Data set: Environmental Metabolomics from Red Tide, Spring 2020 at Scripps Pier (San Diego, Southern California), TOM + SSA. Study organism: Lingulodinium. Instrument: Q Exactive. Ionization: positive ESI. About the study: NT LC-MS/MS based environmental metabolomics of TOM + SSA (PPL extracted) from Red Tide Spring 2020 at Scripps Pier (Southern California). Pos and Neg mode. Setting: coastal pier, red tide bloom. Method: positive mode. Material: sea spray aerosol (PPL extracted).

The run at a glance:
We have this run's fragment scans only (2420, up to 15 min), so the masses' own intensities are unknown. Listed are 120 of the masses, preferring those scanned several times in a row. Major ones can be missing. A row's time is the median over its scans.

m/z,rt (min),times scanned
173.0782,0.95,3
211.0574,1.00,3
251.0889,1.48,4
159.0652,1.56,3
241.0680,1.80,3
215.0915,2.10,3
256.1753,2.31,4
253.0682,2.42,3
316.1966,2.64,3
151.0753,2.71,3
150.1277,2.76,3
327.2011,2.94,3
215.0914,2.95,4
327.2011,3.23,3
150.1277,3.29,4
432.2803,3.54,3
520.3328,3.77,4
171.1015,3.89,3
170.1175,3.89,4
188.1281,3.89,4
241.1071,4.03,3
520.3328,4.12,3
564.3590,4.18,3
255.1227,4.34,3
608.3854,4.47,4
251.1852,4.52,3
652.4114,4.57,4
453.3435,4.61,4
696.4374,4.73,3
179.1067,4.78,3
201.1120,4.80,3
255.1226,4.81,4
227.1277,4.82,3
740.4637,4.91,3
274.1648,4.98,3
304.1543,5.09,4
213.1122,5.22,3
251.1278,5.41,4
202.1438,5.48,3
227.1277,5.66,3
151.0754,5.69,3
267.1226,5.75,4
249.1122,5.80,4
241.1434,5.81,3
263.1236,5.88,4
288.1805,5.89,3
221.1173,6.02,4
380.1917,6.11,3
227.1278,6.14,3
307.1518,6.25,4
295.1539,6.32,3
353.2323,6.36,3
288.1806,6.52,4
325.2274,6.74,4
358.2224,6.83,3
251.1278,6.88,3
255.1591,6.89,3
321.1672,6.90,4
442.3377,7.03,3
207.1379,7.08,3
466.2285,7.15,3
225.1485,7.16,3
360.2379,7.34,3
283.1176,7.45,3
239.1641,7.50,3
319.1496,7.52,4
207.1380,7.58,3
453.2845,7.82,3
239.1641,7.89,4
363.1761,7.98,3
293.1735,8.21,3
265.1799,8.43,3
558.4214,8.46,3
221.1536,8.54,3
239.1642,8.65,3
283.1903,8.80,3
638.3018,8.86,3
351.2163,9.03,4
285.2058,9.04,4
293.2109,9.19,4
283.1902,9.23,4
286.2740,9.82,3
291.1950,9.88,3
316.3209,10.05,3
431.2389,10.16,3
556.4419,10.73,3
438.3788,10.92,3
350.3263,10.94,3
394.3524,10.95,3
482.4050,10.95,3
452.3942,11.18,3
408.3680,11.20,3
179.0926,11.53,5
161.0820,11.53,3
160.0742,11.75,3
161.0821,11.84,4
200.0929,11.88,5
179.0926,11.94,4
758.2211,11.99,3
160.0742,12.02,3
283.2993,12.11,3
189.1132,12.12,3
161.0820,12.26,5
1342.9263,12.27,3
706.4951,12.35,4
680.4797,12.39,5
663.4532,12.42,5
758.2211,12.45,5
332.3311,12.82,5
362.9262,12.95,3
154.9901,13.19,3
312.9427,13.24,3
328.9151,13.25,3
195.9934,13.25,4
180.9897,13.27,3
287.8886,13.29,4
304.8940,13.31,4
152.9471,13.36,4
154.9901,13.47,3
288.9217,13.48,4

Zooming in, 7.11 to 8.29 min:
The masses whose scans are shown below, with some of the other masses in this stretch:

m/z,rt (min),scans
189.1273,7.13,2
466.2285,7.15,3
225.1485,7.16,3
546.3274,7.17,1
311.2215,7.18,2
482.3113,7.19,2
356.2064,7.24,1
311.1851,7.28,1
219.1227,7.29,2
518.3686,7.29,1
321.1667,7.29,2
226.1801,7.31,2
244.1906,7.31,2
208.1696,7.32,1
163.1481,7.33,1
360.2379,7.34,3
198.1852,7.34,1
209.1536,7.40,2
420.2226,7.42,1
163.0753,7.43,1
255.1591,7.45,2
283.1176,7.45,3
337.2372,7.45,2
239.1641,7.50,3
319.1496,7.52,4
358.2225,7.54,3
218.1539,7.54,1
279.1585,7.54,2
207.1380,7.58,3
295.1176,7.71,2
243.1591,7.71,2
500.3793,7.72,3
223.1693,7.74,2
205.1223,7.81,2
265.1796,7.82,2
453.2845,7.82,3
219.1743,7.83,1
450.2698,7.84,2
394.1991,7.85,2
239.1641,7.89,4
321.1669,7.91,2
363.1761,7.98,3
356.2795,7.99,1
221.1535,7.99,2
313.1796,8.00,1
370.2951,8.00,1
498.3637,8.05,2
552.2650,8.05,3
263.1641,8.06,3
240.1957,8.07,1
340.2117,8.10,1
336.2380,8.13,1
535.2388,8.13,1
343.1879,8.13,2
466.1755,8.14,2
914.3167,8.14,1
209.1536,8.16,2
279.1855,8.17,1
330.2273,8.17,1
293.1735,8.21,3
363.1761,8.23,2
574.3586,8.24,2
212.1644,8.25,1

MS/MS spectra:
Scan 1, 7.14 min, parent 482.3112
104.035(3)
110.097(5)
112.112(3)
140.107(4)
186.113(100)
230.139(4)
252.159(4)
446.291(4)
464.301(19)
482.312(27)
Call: Peaks explained: 464.301 C26H42NO6+, 186.113 C9H16NO3+. Ion formula C26H44NO7+; adduct and structure open.

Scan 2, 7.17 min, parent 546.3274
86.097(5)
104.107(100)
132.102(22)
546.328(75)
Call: Assigned ions: 132.102 C6H14NO2+, 104.107 C5H14NO+, 86.097 C5H12N+. Formula C27H47NO10 ([M+H]+), rings plus double bonds: 5. No structure assigned.

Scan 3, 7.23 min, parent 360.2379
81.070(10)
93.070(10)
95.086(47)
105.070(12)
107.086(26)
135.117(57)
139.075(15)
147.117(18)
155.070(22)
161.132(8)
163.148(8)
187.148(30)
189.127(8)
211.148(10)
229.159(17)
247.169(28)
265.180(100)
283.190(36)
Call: Fragment formulas: 283.190 C16H27O4+, 265.180 C16H25O3+, 135.117 C10H15+, 95.086 C7H11+. Likely formula C18H30O6 ([M+NH4]+, ion C18H34NO6+).

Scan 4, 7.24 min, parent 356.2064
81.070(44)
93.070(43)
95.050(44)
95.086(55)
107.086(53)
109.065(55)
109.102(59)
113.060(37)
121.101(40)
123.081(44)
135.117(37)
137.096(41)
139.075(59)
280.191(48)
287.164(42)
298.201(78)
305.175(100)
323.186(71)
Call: Fragments: 298.201 C16H28NO4+, 139.075 C8H11O2+. Tentative composition C18H30NO6+.

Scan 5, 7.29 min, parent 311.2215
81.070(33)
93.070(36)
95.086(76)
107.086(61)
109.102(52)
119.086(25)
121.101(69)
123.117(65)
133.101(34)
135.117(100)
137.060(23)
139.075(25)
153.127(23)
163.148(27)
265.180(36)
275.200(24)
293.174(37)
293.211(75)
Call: Peaks explained: 135.117 C10H15+, 123.117 C9H15+, 107.086 C8H11+, 95.086 C7H11+. Ion formula C18H31O4+; adduct and structure open.

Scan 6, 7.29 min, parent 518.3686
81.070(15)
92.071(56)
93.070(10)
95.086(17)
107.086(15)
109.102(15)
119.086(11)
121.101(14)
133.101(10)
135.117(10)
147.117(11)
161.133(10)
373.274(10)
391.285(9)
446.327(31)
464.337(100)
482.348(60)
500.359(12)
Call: Fragments: 482.348 C27H48NO6+, 464.337 C27H46NO5+. Tentative composition C27H52NO8+.

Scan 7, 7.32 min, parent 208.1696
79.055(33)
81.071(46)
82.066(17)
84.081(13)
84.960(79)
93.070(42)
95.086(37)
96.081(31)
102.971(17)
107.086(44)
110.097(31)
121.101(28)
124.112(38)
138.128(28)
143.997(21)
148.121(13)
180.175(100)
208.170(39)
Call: Assigned product ions: 180.175 C12H22N+, 81.071 C6H9+. Ion formula C13H22NO+; adduct and structure open.

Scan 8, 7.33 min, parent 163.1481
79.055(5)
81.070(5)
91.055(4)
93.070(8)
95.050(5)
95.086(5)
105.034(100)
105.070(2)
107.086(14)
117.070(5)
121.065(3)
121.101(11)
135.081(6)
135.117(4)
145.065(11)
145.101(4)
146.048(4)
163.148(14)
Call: Neutral losses: C4H8 to 107.086. Peaks explained: 107.086 C8H11+, 93.070 C7H9+. Tentative composition C12H19+. Possibly formed in the source.

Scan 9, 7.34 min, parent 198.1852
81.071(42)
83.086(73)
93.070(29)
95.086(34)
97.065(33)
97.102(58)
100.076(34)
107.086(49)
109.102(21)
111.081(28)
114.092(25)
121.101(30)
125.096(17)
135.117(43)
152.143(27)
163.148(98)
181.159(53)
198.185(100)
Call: Fragment formulas: 163.148 C12H19+, 97.102 C7H13+, 83.086 C6H11+. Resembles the [M+H-H2O]+ spectrum of 3-hydroxylauric acid (CCCCCCCCCC(O)CC(=O)O, m/z 199.1693); the precursor differs by +HN -O. Ion formula C12H24NO+. Suggests O replaced by NH (such as acid to amide). The formula is firmer than the structure.

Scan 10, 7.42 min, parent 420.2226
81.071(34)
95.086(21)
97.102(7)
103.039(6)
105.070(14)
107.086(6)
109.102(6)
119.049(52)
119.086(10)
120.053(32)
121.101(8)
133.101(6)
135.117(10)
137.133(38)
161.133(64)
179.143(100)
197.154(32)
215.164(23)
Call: Fragment formulas: 179.143 C12H19O+, 161.133 C12H17+, 119.049 C8H7O+. Likely formula C19H30O9 ([M+NH4]+, ion C19H34NO9+).

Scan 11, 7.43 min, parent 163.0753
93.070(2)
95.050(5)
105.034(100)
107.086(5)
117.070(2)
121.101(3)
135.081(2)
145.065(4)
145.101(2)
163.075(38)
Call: Ion formula C10H11O2+; adduct and structure open.

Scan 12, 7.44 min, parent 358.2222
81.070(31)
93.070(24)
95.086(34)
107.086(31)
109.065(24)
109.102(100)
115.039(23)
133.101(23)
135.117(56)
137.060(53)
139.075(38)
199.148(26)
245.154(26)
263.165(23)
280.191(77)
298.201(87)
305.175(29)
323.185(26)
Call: Ion formula C18H32NO6+; adduct and structure open.

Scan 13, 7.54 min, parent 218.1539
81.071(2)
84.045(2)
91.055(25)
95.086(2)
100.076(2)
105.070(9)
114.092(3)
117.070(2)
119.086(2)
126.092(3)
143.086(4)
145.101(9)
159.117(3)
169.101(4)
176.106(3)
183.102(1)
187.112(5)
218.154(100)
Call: Fragments: 187.112 C13H15O+, 145.101 C11H13+, 105.070 C8H9+, 91.055 C7H7+. Ion formula C14H20NO+; adduct and structure open.

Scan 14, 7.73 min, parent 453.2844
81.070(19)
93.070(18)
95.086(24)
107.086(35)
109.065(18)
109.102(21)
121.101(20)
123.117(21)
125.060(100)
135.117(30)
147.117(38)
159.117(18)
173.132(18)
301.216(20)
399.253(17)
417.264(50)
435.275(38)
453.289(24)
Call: Fragments: 435.275 C25H39O6+, 417.264 C25H37O5+, 147.117 C11H15+, 125.060 C7H9O2+. Ion formula C25H41O7+; adduct and structure open.

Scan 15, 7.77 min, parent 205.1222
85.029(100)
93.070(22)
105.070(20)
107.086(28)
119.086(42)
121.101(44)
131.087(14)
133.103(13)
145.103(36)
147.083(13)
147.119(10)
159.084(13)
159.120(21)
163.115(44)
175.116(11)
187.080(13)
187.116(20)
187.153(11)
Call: By mass alone: 119.086 C9H11+, 107.086 C8H11+, 105.070 C8H9+, 93.070 C7H9+, 85.029 C4H5O2+. Formula: undetermined. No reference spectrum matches.

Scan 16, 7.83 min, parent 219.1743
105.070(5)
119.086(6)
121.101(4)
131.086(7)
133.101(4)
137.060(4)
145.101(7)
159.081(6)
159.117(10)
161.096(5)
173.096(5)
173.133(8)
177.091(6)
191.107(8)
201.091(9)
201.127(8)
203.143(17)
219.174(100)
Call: Peaks explained: 203.143 C14H19O+, 159.117 C12H15+. Ion formula C15H23O+; adduct and structure open.

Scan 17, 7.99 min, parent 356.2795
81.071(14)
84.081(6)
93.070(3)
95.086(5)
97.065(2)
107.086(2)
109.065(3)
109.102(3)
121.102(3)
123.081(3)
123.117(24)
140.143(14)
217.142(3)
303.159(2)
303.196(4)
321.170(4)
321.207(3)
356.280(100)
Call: Assigned product ions: 140.143 C9H18N+, 123.117 C9H15+, 109.065 C7H9O+, 95.086 C7H11+, 84.081 C5H10N+, 81.071 C6H9+. Likely formula C20H37NO4 ([M+H]+, ion C20H38NO4+).

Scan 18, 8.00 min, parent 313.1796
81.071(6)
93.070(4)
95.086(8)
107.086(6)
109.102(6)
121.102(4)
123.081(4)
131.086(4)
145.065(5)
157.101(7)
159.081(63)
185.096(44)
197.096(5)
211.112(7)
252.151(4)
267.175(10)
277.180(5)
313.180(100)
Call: Assigned product ions: 267.175 C19H23O+, 185.096 C13H13O+, 159.081 C11H11O+. Ion formula C20H25O3+; adduct and structure open.

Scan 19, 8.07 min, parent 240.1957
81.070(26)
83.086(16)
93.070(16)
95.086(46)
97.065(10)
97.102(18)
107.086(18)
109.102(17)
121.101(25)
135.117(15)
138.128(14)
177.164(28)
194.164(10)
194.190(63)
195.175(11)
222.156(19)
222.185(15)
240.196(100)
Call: Fragments: 194.190 C13H24N+, 177.164 C13H21+, 95.086 C7H11+, 81.070 C6H9+. Ion formula C14H26NO2+; adduct and structure open.
Chance of each structure: 11% 14-amino-14-oxotetradecanoic acid, NC(=O)CCCCCCCCCCCCC(=O)O as [M+H-H2O]+ (in silico); 9% azacyclopentadecane-2,15-dione, O=C1CCCCCCCCCCCCC(=O)N1 as [M+H]+; 5% 13-cyanotridecanoic acid, N#CCCCCCCCCCCCCC(=O)O as [M+H]+; 75% none of these

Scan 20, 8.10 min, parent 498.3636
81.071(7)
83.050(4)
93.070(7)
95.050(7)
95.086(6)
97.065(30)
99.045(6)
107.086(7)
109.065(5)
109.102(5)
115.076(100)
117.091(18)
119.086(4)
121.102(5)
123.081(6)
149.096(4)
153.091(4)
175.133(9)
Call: Assigned product ions: 115.076 C6H11O2+, 97.065 C6H9O+. Likely formula C24H48O9 ([M+NH4]+, ion C24H52NO9+).

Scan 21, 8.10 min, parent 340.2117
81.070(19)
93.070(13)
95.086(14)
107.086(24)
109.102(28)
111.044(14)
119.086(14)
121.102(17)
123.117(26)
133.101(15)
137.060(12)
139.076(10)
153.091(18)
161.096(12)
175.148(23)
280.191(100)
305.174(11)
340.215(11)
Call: Fragment formulas: 280.191 C16H26NO3+, 123.117 C9H15+, 109.102 C8H13+. Ion formula C18H30NO5+; adduct and structure open.

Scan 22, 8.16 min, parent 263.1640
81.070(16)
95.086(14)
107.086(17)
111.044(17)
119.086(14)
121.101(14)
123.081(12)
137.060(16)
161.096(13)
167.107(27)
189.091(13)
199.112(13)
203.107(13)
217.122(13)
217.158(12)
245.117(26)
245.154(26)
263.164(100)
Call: Assigned product ions: 245.154 C16H21O2+, 167.107 C10H15O2+, 137.060 C8H9O2+, 111.044 C6H7O2+, 107.086 C8H11+, 81.070 C6H9+. Ion formula C16H23O3+; adduct and structure open.

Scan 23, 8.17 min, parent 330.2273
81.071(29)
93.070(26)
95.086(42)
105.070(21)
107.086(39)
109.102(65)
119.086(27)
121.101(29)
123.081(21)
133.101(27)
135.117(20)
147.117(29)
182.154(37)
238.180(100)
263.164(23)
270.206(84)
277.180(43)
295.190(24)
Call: Assigned ions: 277.180 C17H25O3+, 270.206 C15H28NO3+, 238.180 C14H24NO2+, 109.102 C8H13+. Ion formula C17H32NO5+; adduct and structure open.

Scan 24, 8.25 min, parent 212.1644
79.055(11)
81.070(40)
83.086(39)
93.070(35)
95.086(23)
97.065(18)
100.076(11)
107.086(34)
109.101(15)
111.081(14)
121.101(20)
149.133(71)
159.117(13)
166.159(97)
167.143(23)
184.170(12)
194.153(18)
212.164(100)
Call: Fragment formulas: 166.159 C11H20N+, 149.133 C11H17+, 83.086 C6H11+, 81.070 C6H9+. Ion formula C12H22NO2+; adduct and structure open.

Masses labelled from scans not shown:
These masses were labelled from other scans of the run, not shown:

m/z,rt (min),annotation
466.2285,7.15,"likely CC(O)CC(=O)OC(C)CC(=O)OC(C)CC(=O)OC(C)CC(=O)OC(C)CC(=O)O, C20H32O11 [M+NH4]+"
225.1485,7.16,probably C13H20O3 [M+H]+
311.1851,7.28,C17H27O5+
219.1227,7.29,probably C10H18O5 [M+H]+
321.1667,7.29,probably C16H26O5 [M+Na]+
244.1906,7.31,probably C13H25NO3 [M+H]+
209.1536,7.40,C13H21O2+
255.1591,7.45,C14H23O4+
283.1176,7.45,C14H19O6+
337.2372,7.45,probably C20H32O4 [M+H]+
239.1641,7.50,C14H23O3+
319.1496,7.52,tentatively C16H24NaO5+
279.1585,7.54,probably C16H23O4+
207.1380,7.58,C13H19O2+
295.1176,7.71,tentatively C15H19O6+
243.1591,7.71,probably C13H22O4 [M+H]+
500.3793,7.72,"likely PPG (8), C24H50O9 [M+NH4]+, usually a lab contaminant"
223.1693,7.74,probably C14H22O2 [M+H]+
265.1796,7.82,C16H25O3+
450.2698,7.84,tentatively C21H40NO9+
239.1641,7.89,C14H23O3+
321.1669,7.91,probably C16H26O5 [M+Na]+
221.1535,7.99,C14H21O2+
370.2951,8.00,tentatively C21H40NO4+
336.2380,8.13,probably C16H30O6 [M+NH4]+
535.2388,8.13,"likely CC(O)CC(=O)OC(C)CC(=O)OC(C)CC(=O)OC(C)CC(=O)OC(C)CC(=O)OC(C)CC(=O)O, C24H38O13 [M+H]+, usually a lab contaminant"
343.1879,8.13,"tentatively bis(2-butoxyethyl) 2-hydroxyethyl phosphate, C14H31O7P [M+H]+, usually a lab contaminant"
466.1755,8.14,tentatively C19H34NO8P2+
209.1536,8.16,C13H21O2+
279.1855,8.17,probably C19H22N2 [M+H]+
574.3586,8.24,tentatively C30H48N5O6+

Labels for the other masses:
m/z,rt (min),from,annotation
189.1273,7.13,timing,probably [M+H-2H2O]+ of the molecule that gives 225.1485 (C13H20O3)
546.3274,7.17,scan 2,probably C27H47NO10 [M+H]+
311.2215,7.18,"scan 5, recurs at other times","C18H31O4+ (perhaps background, or a peak's tail)"
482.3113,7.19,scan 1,C26H44NO7+
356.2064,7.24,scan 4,tentatively C18H30NO6+
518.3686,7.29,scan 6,tentatively C27H52NO8+
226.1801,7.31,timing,probably [M+H-H2O]+ of the molecule that gives 244.1906 (C13H25NO3)
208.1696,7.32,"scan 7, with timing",probably [M+H-2H2O]+ of the molecule that gives 244.1906 (C13H25NO3)
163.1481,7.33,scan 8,tentatively C12H19+
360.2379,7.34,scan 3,probably C18H30O6 [M+NH4]+
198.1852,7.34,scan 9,C12H24NO+
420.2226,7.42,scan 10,probably C19H30O9 [M+NH4]+
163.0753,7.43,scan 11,C10H11O2+
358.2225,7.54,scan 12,C18H32NO6+
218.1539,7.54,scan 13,C14H20NO+
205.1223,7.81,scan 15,unknown
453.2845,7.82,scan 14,C25H41O7+
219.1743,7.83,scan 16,C15H23O+
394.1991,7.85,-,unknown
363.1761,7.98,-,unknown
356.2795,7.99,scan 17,probably C20H37NO4 [M+H]+
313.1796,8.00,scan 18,C20H25O3+
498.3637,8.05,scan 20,probably C24H48O9 [M+NH4]+
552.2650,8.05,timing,"probably [M+NH4]+ of the molecule that gives 535.2388 (C24H38O13), usually a lab contaminant"
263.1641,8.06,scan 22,C16H23O3+
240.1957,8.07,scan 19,C14H26NO2+
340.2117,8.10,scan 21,C18H30NO5+
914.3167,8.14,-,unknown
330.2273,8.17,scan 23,C17H32NO5+
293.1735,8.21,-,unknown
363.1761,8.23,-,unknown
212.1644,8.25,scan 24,C12H22NO2+

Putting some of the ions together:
- At 7.16 min, 2 masses probably come from one molecule, C13H20O3: 225.1485 [M+H]+ and 189.1273 [M+H-2H2O]+.
- At 7.31 min, 3 masses probably come from one molecule, C13H25NO3: 244.1906 [M+H]+, 226.1801 [M+H-H2O]+ and 208.1696 [M+H-2H2O]+.
- At 8.13 min, 2 masses probably come from one molecule, likely CC(O)CC(=O)OC(C)CC(=O)OC(C)CC(=O)OC(C)CC(=O)OC(C)CC(=O)OC(C)CC(=O)O (C24H38O13), usually a lab contaminant: 535.2388 [M+H]+ and 552.2650 [M+NH4]+.